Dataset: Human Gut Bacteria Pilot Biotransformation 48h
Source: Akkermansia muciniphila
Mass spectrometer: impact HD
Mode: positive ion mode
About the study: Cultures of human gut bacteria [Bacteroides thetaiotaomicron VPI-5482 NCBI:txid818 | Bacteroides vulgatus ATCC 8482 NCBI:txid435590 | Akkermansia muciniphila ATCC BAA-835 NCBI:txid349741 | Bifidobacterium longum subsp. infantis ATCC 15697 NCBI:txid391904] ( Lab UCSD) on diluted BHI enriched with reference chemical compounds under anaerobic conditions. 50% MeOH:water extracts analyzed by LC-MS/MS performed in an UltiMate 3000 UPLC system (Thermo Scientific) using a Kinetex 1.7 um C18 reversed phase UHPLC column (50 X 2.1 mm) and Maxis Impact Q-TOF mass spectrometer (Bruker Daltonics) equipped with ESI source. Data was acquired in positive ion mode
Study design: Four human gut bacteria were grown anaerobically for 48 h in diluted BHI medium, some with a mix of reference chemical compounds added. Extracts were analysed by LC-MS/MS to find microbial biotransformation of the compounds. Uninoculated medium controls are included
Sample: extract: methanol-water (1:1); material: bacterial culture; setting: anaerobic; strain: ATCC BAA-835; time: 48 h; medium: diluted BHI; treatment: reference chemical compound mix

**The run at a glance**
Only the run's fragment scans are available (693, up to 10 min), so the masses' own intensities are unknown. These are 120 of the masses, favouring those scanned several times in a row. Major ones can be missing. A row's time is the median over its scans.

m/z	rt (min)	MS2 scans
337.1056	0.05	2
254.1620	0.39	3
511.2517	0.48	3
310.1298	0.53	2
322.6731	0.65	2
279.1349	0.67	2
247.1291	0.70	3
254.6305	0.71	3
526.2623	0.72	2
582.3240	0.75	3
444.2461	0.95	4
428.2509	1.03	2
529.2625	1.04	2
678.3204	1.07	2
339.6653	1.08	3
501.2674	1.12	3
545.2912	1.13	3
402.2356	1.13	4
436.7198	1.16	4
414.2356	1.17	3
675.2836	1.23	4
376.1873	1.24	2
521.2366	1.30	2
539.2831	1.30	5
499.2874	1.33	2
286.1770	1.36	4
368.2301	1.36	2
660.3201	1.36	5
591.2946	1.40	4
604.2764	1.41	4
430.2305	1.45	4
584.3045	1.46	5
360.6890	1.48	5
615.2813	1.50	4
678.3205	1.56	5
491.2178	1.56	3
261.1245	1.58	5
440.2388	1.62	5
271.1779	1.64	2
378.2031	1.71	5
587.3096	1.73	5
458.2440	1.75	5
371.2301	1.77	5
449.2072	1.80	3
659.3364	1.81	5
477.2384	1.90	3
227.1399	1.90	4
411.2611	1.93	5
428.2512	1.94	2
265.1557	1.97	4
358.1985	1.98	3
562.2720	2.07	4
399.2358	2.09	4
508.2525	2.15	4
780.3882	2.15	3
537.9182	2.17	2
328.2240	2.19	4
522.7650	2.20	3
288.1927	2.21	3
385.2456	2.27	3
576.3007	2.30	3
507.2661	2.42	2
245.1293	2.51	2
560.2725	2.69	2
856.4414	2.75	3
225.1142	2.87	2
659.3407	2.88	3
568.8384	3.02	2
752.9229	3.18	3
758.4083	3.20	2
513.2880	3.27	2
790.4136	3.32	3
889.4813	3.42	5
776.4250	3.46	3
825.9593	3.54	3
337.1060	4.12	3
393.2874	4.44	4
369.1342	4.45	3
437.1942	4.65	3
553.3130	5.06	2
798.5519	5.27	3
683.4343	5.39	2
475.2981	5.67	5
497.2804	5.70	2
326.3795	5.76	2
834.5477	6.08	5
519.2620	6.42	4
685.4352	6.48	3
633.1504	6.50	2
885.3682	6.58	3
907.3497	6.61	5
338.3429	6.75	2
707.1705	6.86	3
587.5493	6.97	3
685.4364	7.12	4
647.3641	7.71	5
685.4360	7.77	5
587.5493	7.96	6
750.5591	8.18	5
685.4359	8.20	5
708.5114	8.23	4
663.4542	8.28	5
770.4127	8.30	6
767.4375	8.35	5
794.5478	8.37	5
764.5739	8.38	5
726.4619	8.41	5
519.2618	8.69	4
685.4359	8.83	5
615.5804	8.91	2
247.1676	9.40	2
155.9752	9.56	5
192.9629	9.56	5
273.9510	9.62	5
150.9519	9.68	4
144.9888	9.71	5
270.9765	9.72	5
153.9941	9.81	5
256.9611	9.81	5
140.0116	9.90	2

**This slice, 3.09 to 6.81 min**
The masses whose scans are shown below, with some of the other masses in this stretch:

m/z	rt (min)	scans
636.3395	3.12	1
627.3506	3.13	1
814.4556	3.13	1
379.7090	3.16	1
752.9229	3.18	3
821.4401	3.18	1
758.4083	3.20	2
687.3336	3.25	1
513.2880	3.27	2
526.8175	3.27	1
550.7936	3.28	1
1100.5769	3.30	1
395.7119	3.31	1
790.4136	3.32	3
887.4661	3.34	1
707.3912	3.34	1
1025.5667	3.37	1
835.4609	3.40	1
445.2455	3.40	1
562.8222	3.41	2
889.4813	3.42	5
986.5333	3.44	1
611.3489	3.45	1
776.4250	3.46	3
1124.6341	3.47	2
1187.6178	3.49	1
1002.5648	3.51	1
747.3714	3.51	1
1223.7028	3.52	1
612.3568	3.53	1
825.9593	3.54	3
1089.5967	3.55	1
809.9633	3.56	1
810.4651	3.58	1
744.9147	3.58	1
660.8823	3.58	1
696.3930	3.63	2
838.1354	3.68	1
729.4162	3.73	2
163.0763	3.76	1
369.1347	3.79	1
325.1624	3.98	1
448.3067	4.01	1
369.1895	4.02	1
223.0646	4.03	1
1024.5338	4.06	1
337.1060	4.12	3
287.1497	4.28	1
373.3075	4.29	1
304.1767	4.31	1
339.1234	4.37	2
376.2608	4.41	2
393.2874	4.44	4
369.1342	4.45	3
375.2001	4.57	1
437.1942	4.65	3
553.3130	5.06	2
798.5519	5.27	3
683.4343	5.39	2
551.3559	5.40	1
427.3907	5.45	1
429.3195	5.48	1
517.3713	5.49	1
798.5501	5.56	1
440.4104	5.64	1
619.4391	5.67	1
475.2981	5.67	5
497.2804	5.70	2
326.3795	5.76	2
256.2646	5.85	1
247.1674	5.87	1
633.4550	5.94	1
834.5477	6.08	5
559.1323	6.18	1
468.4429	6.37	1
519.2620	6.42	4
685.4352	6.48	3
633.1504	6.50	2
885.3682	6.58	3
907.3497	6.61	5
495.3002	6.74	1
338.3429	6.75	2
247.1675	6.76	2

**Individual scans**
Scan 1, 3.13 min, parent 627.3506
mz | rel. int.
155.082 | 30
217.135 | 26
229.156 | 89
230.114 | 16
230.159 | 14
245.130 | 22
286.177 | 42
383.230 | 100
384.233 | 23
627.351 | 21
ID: Tentatively Isoleucine, L-prolyl-phenylalanyl-prolylglycyl-prolyl-, CCC(C)C(NC(=O)C1CCCN1C(=O)CNC(=O)C1CCCN1C(=O)C(Cc1ccccc1)NC(=O)C1CCCN1)C(=O)O or a related isomer (C32H46N6O7, [M+H]+). Class: Polypeptides.
Peaks:
  627.351 C32H47N6O7+ (precursor)
  383.230 C18H31N4O5+
  286.177 C13H24N3O4+
  245.130 C14H17N2O2+
  230.114 C9H16N3O4+
  229.156 C11H21N2O3+
  217.135 C13H17N2O+
  155.082 C7H11N2O2+

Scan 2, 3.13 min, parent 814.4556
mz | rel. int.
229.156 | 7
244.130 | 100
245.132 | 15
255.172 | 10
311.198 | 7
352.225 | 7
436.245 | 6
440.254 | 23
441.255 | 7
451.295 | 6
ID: Likely formula C37H63N7O13 ([M+H]+, ion C37H64N7O13+).
Peaks:
  352.225 C18H30N3O4+
  311.198 C16H27N2O4+
  255.172 C13H23N2O3+
  244.130 C10H18N3O4+
  229.156 C11H21N2O3+

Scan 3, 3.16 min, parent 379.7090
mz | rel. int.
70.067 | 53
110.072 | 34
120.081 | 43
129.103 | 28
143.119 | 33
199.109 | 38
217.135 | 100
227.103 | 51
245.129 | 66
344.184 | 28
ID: Small ions: 129.103 C6H13N2O+, 120.081 C8H10N+, 110.072 C5H8N3+.

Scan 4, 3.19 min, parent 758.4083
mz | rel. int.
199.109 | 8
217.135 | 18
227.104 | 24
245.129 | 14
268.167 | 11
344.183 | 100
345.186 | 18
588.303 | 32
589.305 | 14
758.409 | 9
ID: Likely formula C37H55N7O10 ([M+H]+, ion C37H56N7O10+). Class: Carboxylic acids and derivatives.
Peaks:
  588.303 C24H42N7O10+
  344.183 C15H26N3O6+
  268.167 C13H22N3O3+
  245.129 C14H17N2O2+
  227.104 C10H15N2O4+
  217.135 C13H17N2O+
  199.109 C9H15N2O3+
Chance of each structure for C37H55N7O10 [M+H]+:
  CC(NC(=O)C(N)C(C)C)C(=O)N1CCCC1C(=O)NC(Cc1ccccc1)C(=O)N1CCCC1C(=O)NC(CCC(=O)O)C(=O)NC(C(=O)O)C(C)C (in silico): 0.22
  none of these: 0.78

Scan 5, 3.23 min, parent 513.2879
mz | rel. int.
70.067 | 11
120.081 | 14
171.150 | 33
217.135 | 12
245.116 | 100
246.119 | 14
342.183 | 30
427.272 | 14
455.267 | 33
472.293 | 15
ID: Small ions: 171.150 C9H19N2O+, 120.081 C8H10N+.

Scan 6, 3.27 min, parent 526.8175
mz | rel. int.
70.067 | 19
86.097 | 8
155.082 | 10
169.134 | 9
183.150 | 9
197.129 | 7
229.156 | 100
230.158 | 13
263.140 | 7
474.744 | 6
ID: Small ions: 86.097 C5H12N+.

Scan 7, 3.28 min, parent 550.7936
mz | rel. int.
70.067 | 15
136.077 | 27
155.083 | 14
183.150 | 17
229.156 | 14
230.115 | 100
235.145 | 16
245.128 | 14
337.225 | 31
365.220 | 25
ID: Small ions: 136.077 C8H10NO+.

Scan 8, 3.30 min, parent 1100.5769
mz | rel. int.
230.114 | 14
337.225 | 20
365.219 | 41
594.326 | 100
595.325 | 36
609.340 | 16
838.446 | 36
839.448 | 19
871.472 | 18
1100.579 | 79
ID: Ion formula probably C55H78N11O13+.
Peaks:
  1100.579 C55H78N11O13+ (precursor)
  230.114 C9H16N3O4+

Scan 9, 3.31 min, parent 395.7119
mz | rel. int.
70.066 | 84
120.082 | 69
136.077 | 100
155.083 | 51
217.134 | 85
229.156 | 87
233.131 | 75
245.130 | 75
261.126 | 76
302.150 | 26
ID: Small ions: 136.077 C8H10NO+, 120.082 C8H10N+.

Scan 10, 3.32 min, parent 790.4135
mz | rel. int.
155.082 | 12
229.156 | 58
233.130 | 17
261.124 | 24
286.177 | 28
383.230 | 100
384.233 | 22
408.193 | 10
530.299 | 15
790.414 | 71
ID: Likely CCC(C)C(NC(=O)C1CCCN1C(=O)CNC(=O)C1CCCN1C(=O)C(Cc1ccccc1)NC(=O)C1CCCN1C(=O)C(N)Cc1ccc(O)cc1)C(=O)O or a close isomer (C41H55N7O9, [M+H]+).
Peaks:
  790.414 C41H56N7O9+ (precursor)
  408.193 C23H26N3O4+
  286.177 C13H24N3O4+
  261.124 C14H17N2O3+
  233.130 C13H17N2O2+
  229.156 C11H21N2O3+
  155.082 C7H11N2O2+

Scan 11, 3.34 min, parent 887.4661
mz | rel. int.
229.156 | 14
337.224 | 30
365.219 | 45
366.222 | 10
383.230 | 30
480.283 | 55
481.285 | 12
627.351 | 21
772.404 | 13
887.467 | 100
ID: Likely formula C46H62N8O10 ([M+H]+, ion C46H63N8O10+).
Peaks:
  887.467 C46H63N8O10+ (precursor)
  772.404 C41H54N7O8+
  365.219 C17H33O8+
  337.224 C16H33O7+
  229.156 C11H21N2O3+

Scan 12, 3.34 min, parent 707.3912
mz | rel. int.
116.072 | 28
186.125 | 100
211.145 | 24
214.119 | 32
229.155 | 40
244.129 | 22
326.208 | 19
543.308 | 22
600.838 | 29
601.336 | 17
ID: Small ions: 116.072 C5H10NO2+.

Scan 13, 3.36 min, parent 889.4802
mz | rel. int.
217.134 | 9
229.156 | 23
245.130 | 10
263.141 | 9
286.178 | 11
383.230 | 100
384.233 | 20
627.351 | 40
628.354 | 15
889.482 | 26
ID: Tentatively CCC(C)C(NC(=O)C1CCCN1C(=O)CNC(=O)C1CCCN1C(=O)C(Cc1ccccc1)NC(=O)C1CCCN1C(=O)C(Cc1ccc(O)cc1)NC(=O)C(N)C(C)C)C(=O)O or a related isomer (C46H64N8O10, [M+H]+). Class: Carboxylic acids and derivatives.
Peaks:
  889.482 C46H65N8O10+ (precursor)
  286.178 C13H24N3O4+
  263.141 C14H19N2O3+
  245.130 C14H17N2O2+
  229.156 C11H21N2O3+
  217.134 C13H17N2O+
Chance of each structure for C46H64N8O10 [M+H]+:
  CCC(C)C(NC(=O)C1CCCN1C(=O)CNC(=O)C1CCCN1C(=O)C(Cc1ccccc1)NC(=O)C1CCCN1C(=O)C(Cc1ccc(O)cc1)NC(=O)C(N)C(C)C)C(=O)O: 0.38
  none of these: 0.62

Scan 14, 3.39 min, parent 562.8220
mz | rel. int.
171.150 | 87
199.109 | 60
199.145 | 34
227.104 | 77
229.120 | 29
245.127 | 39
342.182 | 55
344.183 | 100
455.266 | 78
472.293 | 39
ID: Small ions: 171.150 C9H19N2O+.

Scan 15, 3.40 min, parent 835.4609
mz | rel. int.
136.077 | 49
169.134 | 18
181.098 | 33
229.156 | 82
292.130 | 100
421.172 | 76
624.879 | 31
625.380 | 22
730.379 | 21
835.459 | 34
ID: Small ions: 136.077 C8H10NO+.

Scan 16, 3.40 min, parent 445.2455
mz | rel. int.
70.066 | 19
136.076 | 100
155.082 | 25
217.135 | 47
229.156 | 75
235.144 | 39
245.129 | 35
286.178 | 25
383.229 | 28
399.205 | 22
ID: Neutral losses: C2H6O to 399.205. Small ions: 155.082 C7H11N2O2+, 136.076 C8H10NO+, 70.066 C4H8N+.

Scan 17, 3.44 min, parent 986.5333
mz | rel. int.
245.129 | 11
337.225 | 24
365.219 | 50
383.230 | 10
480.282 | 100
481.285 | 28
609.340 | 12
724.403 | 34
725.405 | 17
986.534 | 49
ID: Tentatively CCC(C)C(NC(=O)C1CCCN1C(=O)CNC(=O)C1CCCN1C(=O)C(Cc1ccccc1)NC(=O)C1CCCN1C(=O)C(Cc1ccc(O)cc1)NC(=O)C(N)C(C)C)C(=O)N1CCCC1C(=O)O or a related isomer (C51H71N9O11, [M+H]+). Class: Carboxylic acids and derivatives.
Peaks:
  986.534 C51H72N9O11+ (precursor)
  245.129 C14H17N2O2+

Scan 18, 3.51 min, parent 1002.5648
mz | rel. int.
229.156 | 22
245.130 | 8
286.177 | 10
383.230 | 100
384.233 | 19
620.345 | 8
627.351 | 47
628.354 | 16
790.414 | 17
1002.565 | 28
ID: Likely formula C52H75N9O11 ([M+H]+, ion C52H76N9O11+).
Peaks:
  1002.565 C52H76N9O11+ (precursor)
  790.414 C36H56N9O11+
  286.177 C13H24N3O4+
  245.130 C14H17N2O2+
  229.156 C11H21N2O3+

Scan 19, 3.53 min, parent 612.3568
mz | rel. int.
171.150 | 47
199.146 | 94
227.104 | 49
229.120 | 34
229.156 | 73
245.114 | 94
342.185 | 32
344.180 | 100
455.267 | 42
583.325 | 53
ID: Not annotated.

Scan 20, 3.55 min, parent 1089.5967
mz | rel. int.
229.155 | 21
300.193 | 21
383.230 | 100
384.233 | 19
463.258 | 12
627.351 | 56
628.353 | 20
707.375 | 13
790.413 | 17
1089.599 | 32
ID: Likely formula C55H80N10O13 ([M+H]+, ion C55H81N10O13+). Class: Polypeptides.
Peaks:
  1089.599 C55H81N10O13+ (precursor)
  300.193 C14H26N3O4+
Chance of each structure for C55H80N10O13 [M+H]+:
  CCC(C)C(NC(=O)C1CCCN1C(=O)CNC(=O)C1CCCN1C(=O)C(Cc1ccccc1)NC(=O)C1CCCN1C(=O)C(Cc1ccc(O)cc1)NC(=O)C(NC(=O)C(CC(C)C)NC(=O)C(N)CO)C(C)C)C(=O)O: 0.50
  none of these: 0.50

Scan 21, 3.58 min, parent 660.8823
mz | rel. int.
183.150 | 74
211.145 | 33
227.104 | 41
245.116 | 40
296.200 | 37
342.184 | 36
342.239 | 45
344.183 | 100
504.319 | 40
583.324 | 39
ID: No confident match or formula.

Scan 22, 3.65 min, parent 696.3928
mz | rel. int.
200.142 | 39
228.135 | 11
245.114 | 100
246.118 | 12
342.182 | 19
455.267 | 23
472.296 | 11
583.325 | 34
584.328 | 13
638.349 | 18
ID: Unassigned.

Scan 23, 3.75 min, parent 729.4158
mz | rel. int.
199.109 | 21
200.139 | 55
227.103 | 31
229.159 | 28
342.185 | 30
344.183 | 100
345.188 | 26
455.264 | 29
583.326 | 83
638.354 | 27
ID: Neutral losses: C3H9NO2 to 638.354.

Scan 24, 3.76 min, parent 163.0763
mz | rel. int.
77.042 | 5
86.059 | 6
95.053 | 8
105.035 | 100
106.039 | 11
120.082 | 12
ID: Candidate ion formulas, none certain: C10H11O2+, score 0.55.

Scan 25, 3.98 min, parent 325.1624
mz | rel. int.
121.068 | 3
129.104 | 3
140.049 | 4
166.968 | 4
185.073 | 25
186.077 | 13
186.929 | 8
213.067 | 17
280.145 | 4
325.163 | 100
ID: Small ions: 129.104 C6H13N2O+. Candidate ion formulas, none certain: C13H21N6O4+, score 0.11.

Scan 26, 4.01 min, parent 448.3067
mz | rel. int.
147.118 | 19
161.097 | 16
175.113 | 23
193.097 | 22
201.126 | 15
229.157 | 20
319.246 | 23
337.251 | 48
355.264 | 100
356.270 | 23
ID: Composition C26H42NO5+; not identified further. Class: Steroids and steroid derivatives.
Peaks:
  355.264 C24H35O2+ loss of C2H7NO3
  175.113 C12H15O+
  161.097 C11H13O+
  147.118 C11H15+

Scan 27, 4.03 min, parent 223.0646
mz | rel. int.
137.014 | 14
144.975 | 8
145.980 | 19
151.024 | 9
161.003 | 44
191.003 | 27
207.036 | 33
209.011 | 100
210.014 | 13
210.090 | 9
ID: Reads as iron adduct ion (FeC8H18NONa+). A better scan would help confirm this.

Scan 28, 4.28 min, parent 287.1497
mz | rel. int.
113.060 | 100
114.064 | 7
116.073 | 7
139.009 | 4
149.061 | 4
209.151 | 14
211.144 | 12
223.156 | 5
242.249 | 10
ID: Tentatively C=C(C)C(=O)OCCOCCOCCOC(=O)C(=C)C (C14H22O6, [M+H]+).
Peaks:
  149.061 C9H9O2+
  113.060 C6H9O2+
Chance of each structure for C14H22O6 [M+H]+:
  C=C(C)C(=O)OCCOCCOCCOC(=O)C(=C)C: 0.53
  none of these: 0.47

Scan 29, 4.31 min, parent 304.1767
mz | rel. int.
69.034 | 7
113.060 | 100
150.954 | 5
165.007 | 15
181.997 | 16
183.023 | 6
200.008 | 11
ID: Elutes with scan 28, and the two masses fit one molecule, C14H22O6, as [M+H]+ there and [M+NH4]+ here. Tentatively C=C(C)C(=O)OCCOCCOCCOC(=O)C(=C)C (C14H22O6, [M+NH4]+). Class: Carboxylic acids and derivatives.
Peaks:
  113.060 C6H9O2+
  69.034 C4H5O+
Chance of each structure for C14H22O6 [M+NH4]+:
  C=C(C)C(=O)OCCOCCOCCOC(=O)C(=C)C: 0.63
  none of these: 0.37

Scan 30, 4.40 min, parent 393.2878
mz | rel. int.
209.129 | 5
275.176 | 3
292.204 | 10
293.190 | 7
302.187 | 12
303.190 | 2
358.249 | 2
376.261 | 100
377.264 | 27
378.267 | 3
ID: Tentatively CC(C)(C)C(=O)Nc1cc(NC(=O)C(C)(C)C)cc(NC(=O)C(C)(C)C)c1 (C21H33N3O3, [M+NH4]+). Class: Benzene and substituted derivatives.
Peaks:
  376.261 C21H34N3O3+ loss of NH3
  292.204 C16H26N3O2+
  209.129 C11H17N2O2+
Chance of each structure for C21H33N3O3 [M+NH4]+:
  CC(C)(C)C(=O)Nc1cc(NC(=O)C(C)(C)C)cc(NC(=O)C(C)(C)C)c1: 0.67
  N-[3,5-bis(2-methylbutanoylamino)phenyl]-2-methylbutanamide, CCC(C)C(=O)Nc1cc(NC(=O)C(C)CC)cc(NC(=O)C(C)CC)c1: 0.05
  none of these: 0.28

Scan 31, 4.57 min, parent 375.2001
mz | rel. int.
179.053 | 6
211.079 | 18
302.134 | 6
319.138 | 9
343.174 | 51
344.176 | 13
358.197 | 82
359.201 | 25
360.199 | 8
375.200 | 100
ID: Reads as iron adduct ion (FeC18H38NOCl+).

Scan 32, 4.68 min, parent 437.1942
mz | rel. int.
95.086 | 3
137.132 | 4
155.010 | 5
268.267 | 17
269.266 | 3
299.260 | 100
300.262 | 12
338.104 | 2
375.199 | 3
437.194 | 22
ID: Ion formula probably C24H30NaO6+. A better scan would help confirm this. Much of the strong signal is not assigned to this ion.

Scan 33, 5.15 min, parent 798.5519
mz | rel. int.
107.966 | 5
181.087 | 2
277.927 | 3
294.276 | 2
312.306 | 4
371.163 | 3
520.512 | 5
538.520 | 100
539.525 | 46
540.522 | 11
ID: Likely formula C40H80NO12P ([M+H]+, ion C40H81NO12P+). Class: Sphingolipids. A better scan would help confirm this.
Peaks:
  538.520 C34H68NO3+
  520.512 C34H66NO2+

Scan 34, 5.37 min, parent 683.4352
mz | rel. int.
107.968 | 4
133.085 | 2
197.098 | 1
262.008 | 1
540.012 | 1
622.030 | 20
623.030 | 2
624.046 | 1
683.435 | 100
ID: Ion formula probably C35H64NaO11+. This ion alone may not settle the call.

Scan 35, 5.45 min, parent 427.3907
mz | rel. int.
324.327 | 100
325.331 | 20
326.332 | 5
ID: Tentatively carboxymethyl-dimethyl-[3-(octadecanoylamino)propyl]azanium, CCCCCCCCCCCCCCCCCC(=O)NCCC[N+](C)(C)CC(=O)[O-] or a related isomer (C25H50N2O3, [M+H]+).
Peaks:
  324.327 C21H42NO+

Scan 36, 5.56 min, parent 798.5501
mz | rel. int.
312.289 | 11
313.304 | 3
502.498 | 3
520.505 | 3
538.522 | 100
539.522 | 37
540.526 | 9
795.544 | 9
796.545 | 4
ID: Likely formula C40H80NO12P ([M+H]+, ion C40H81NO12P+). Class: Sphingolipids.
Peaks:
  538.522 C34H68NO3+

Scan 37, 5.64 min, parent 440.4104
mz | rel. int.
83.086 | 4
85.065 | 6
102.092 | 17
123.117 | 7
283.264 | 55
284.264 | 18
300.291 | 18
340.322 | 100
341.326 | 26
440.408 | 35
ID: Likely formula C27H53NO3 ([M+H]+, ion C27H54NO3+).
Peaks:
  440.408 C27H54NO3+ (precursor)
  340.322 C21H42NO2+
  300.291 C18H38NO2+
  283.264 C18H35O2+
  123.117 C9H15+
  102.092 C5H12NO+
  85.065 C5H9O+
  83.086 C6H11+
Chance of each structure for C27H53NO3 [M+H]+:
  CCCCCCCCCCCCCCCC(=O)OCCN1C(C)(C)CC(O)CC1(C)C (in silico): 0.20
  none of these: 0.80

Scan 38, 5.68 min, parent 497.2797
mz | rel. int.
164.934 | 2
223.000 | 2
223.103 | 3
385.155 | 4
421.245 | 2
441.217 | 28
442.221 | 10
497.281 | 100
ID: Ion formula probably C24H41N4O5S+. A better scan would help confirm this.

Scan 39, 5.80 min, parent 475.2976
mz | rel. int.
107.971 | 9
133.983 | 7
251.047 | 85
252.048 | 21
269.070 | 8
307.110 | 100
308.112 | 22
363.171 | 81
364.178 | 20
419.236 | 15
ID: Ion formula probably C28H44O4P+. A better scan would help confirm this.

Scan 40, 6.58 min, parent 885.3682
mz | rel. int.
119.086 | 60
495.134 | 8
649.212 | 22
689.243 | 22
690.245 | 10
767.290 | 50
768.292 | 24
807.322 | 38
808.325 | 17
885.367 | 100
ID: Neutral losses: C6H6 to 807.322. Small ions: 119.086 C9H11+.

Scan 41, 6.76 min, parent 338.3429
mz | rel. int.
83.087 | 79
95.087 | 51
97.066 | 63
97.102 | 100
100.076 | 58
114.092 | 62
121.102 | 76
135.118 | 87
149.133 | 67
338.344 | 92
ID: Likely formula C22H43NO ([M+H]+, ion C22H44NO+). Class: Fatty Acyls.
Peaks:
  338.344 C22H44NO+ (precursor)
  149.133 C11H17+
  135.118 C10H15+
  121.102 C9H13+
  114.092 C6H12NO+
  100.076 C5H10NO+
  97.102 C7H13+
  97.066 C6H9O+
  95.087 C7H11+
  83.087 C6H11+

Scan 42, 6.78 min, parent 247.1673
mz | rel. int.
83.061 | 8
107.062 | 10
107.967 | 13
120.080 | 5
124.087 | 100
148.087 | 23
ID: Ion formula probably C12H19N6+.
Peaks:
  148.087 C8H10N3+ loss of C4H9N3
  124.087 C6H10N3+
  107.062 C6H7N2+
  83.061 C4H7N2+

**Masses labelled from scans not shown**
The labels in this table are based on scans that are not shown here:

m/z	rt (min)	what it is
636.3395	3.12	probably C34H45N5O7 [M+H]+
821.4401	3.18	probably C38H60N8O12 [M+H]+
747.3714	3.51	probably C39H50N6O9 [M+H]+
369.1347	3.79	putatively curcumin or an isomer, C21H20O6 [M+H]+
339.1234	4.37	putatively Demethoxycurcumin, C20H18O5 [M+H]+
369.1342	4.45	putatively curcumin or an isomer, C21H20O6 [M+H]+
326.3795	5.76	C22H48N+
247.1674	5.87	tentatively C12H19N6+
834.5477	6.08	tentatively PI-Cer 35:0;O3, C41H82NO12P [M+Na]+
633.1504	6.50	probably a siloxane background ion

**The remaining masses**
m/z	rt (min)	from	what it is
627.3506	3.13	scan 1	tentatively Isoleucine, L-prolyl-phenylalanyl-prolylglycyl-prolyl- or an isomer, C32H46N6O7 [M+H]+
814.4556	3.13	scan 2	probably C37H63N7O13 [M+H]+
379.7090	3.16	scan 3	unknown
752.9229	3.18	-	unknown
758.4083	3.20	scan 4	probably C37H55N7O10 [M+H]+
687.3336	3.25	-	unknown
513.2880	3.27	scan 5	unknown
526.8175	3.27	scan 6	unknown
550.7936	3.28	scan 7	unknown
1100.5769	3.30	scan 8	tentatively C55H78N11O13+
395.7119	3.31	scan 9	unknown
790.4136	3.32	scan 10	likely CCC(C)C(NC(=O)C1CCCN1C(=O)CNC(=O)C1CCCN1C(=O)C(Cc1ccccc1)NC(=O)C1CCCN1C(=O)C(N)Cc1ccc(O)cc1)C(=O)O or an isomer, C41H55N7O9 [M+H]+
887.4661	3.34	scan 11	probably C46H62N8O10 [M+H]+
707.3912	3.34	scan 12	unknown
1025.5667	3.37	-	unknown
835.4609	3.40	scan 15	unknown
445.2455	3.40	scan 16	unknown
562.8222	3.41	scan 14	unknown
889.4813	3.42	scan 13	tentatively CCC(C)C(NC(=O)C1CCCN1C(=O)CNC(=O)C1CCCN1C(=O)C(Cc1ccccc1)NC(=O)C1CCCN1C(=O)C(Cc1ccc(O)cc1)NC(=O)C(N)C(C)C)C(=O)O or an isomer, C46H64N8O10 [M+H]+
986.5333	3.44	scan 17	tentatively CCC(C)C(NC(=O)C1CCCN1C(=O)CNC(=O)C1CCCN1C(=O)C(Cc1ccccc1)NC(=O)C1CCCN1C(=O)C(Cc1ccc(O)cc1)NC(=O)C(N)C(C)C)C(=O)N1CCCC1C(=O)O or an isomer, C51H71N9O11 [M+H]+
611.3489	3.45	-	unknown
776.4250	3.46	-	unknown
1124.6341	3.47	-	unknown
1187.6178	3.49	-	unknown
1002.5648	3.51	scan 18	probably C52H75N9O11 [M+H]+
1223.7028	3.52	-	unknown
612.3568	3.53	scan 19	unknown
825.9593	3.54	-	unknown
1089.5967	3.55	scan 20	probably C55H80N10O13 [M+H]+
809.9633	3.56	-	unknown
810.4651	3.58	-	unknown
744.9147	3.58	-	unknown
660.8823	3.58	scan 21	unknown
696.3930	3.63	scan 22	unknown
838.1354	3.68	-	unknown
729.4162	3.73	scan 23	unknown
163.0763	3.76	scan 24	unknown
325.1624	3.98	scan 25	unknown
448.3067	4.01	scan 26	C26H42NO5+
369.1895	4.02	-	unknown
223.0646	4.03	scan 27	probably an iron adduct ion
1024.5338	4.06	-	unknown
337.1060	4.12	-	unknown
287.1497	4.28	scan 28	tentatively C=C(C)C(=O)OCCOCCOCCOC(=O)C(=C)C, C14H22O6 [M+H]+, usually a lab contaminant
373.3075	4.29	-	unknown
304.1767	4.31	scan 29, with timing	probably [M+NH4]+ of the molecule that gives 287.1497 (tentatively C=C(C)C(=O)OCCOCCOCCOC(=O)C(=C)C), usually a lab contaminant
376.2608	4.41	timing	probably [M+H]+ of the molecule that gives 393.2874 (C21H33N3O3), usually a lab contaminant
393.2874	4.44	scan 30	tentatively CC(C)(C)C(=O)Nc1cc(NC(=O)C(C)(C)C)cc(NC(=O)C(C)(C)C)c1, C21H33N3O3 [M+NH4]+, usually a lab contaminant
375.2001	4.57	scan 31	probably an iron adduct ion
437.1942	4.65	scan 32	tentatively C24H30NaO6+ (the spectrum may be mixed)
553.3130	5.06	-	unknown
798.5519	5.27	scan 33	probably C40H80NO12P [M+H]+
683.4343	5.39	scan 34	tentatively C35H64NaO11+
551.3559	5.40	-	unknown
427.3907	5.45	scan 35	tentatively carboxymethyl-dimethyl-[3-(octadecanoylamino)propyl]azanium or an isomer, C25H50N2O3 [M+H]+, usually a lab contaminant
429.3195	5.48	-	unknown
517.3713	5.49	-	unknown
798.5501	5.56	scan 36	probably C40H80NO12P [M+H]+
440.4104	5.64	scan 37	probably C27H53NO3 [M+H]+
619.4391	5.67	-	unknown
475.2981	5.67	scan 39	tentatively C28H44O4P+
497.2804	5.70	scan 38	tentatively C24H41N4O5S+
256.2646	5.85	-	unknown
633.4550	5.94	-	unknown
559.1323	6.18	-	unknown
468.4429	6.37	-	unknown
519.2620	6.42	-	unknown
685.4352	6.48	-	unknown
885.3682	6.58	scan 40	unknown
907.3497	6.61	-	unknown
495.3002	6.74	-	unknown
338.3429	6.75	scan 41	probably C22H43NO [M+H]+
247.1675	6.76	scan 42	tentatively C12H19N6+

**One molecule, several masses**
- At 4.28 min, 2 masses probably come from one molecule, tentatively C=C(C)C(=O)OCCOCCOCCOC(=O)C(=C)C (C14H22O6), usually a lab contaminant: 287.1497 [M+H]+ and 304.1767 [M+NH4]+.
- At 4.44 min, 2 masses probably come from one molecule, tentatively CC(C)(C)C(=O)Nc1cc(NC(=O)C(C)(C)C)cc(NC(=O)C(C)(C)C)c1 (C21H33N3O3), usually a lab contaminant: 393.2874 [M+NH4]+ and 376.2608 [M+H]+.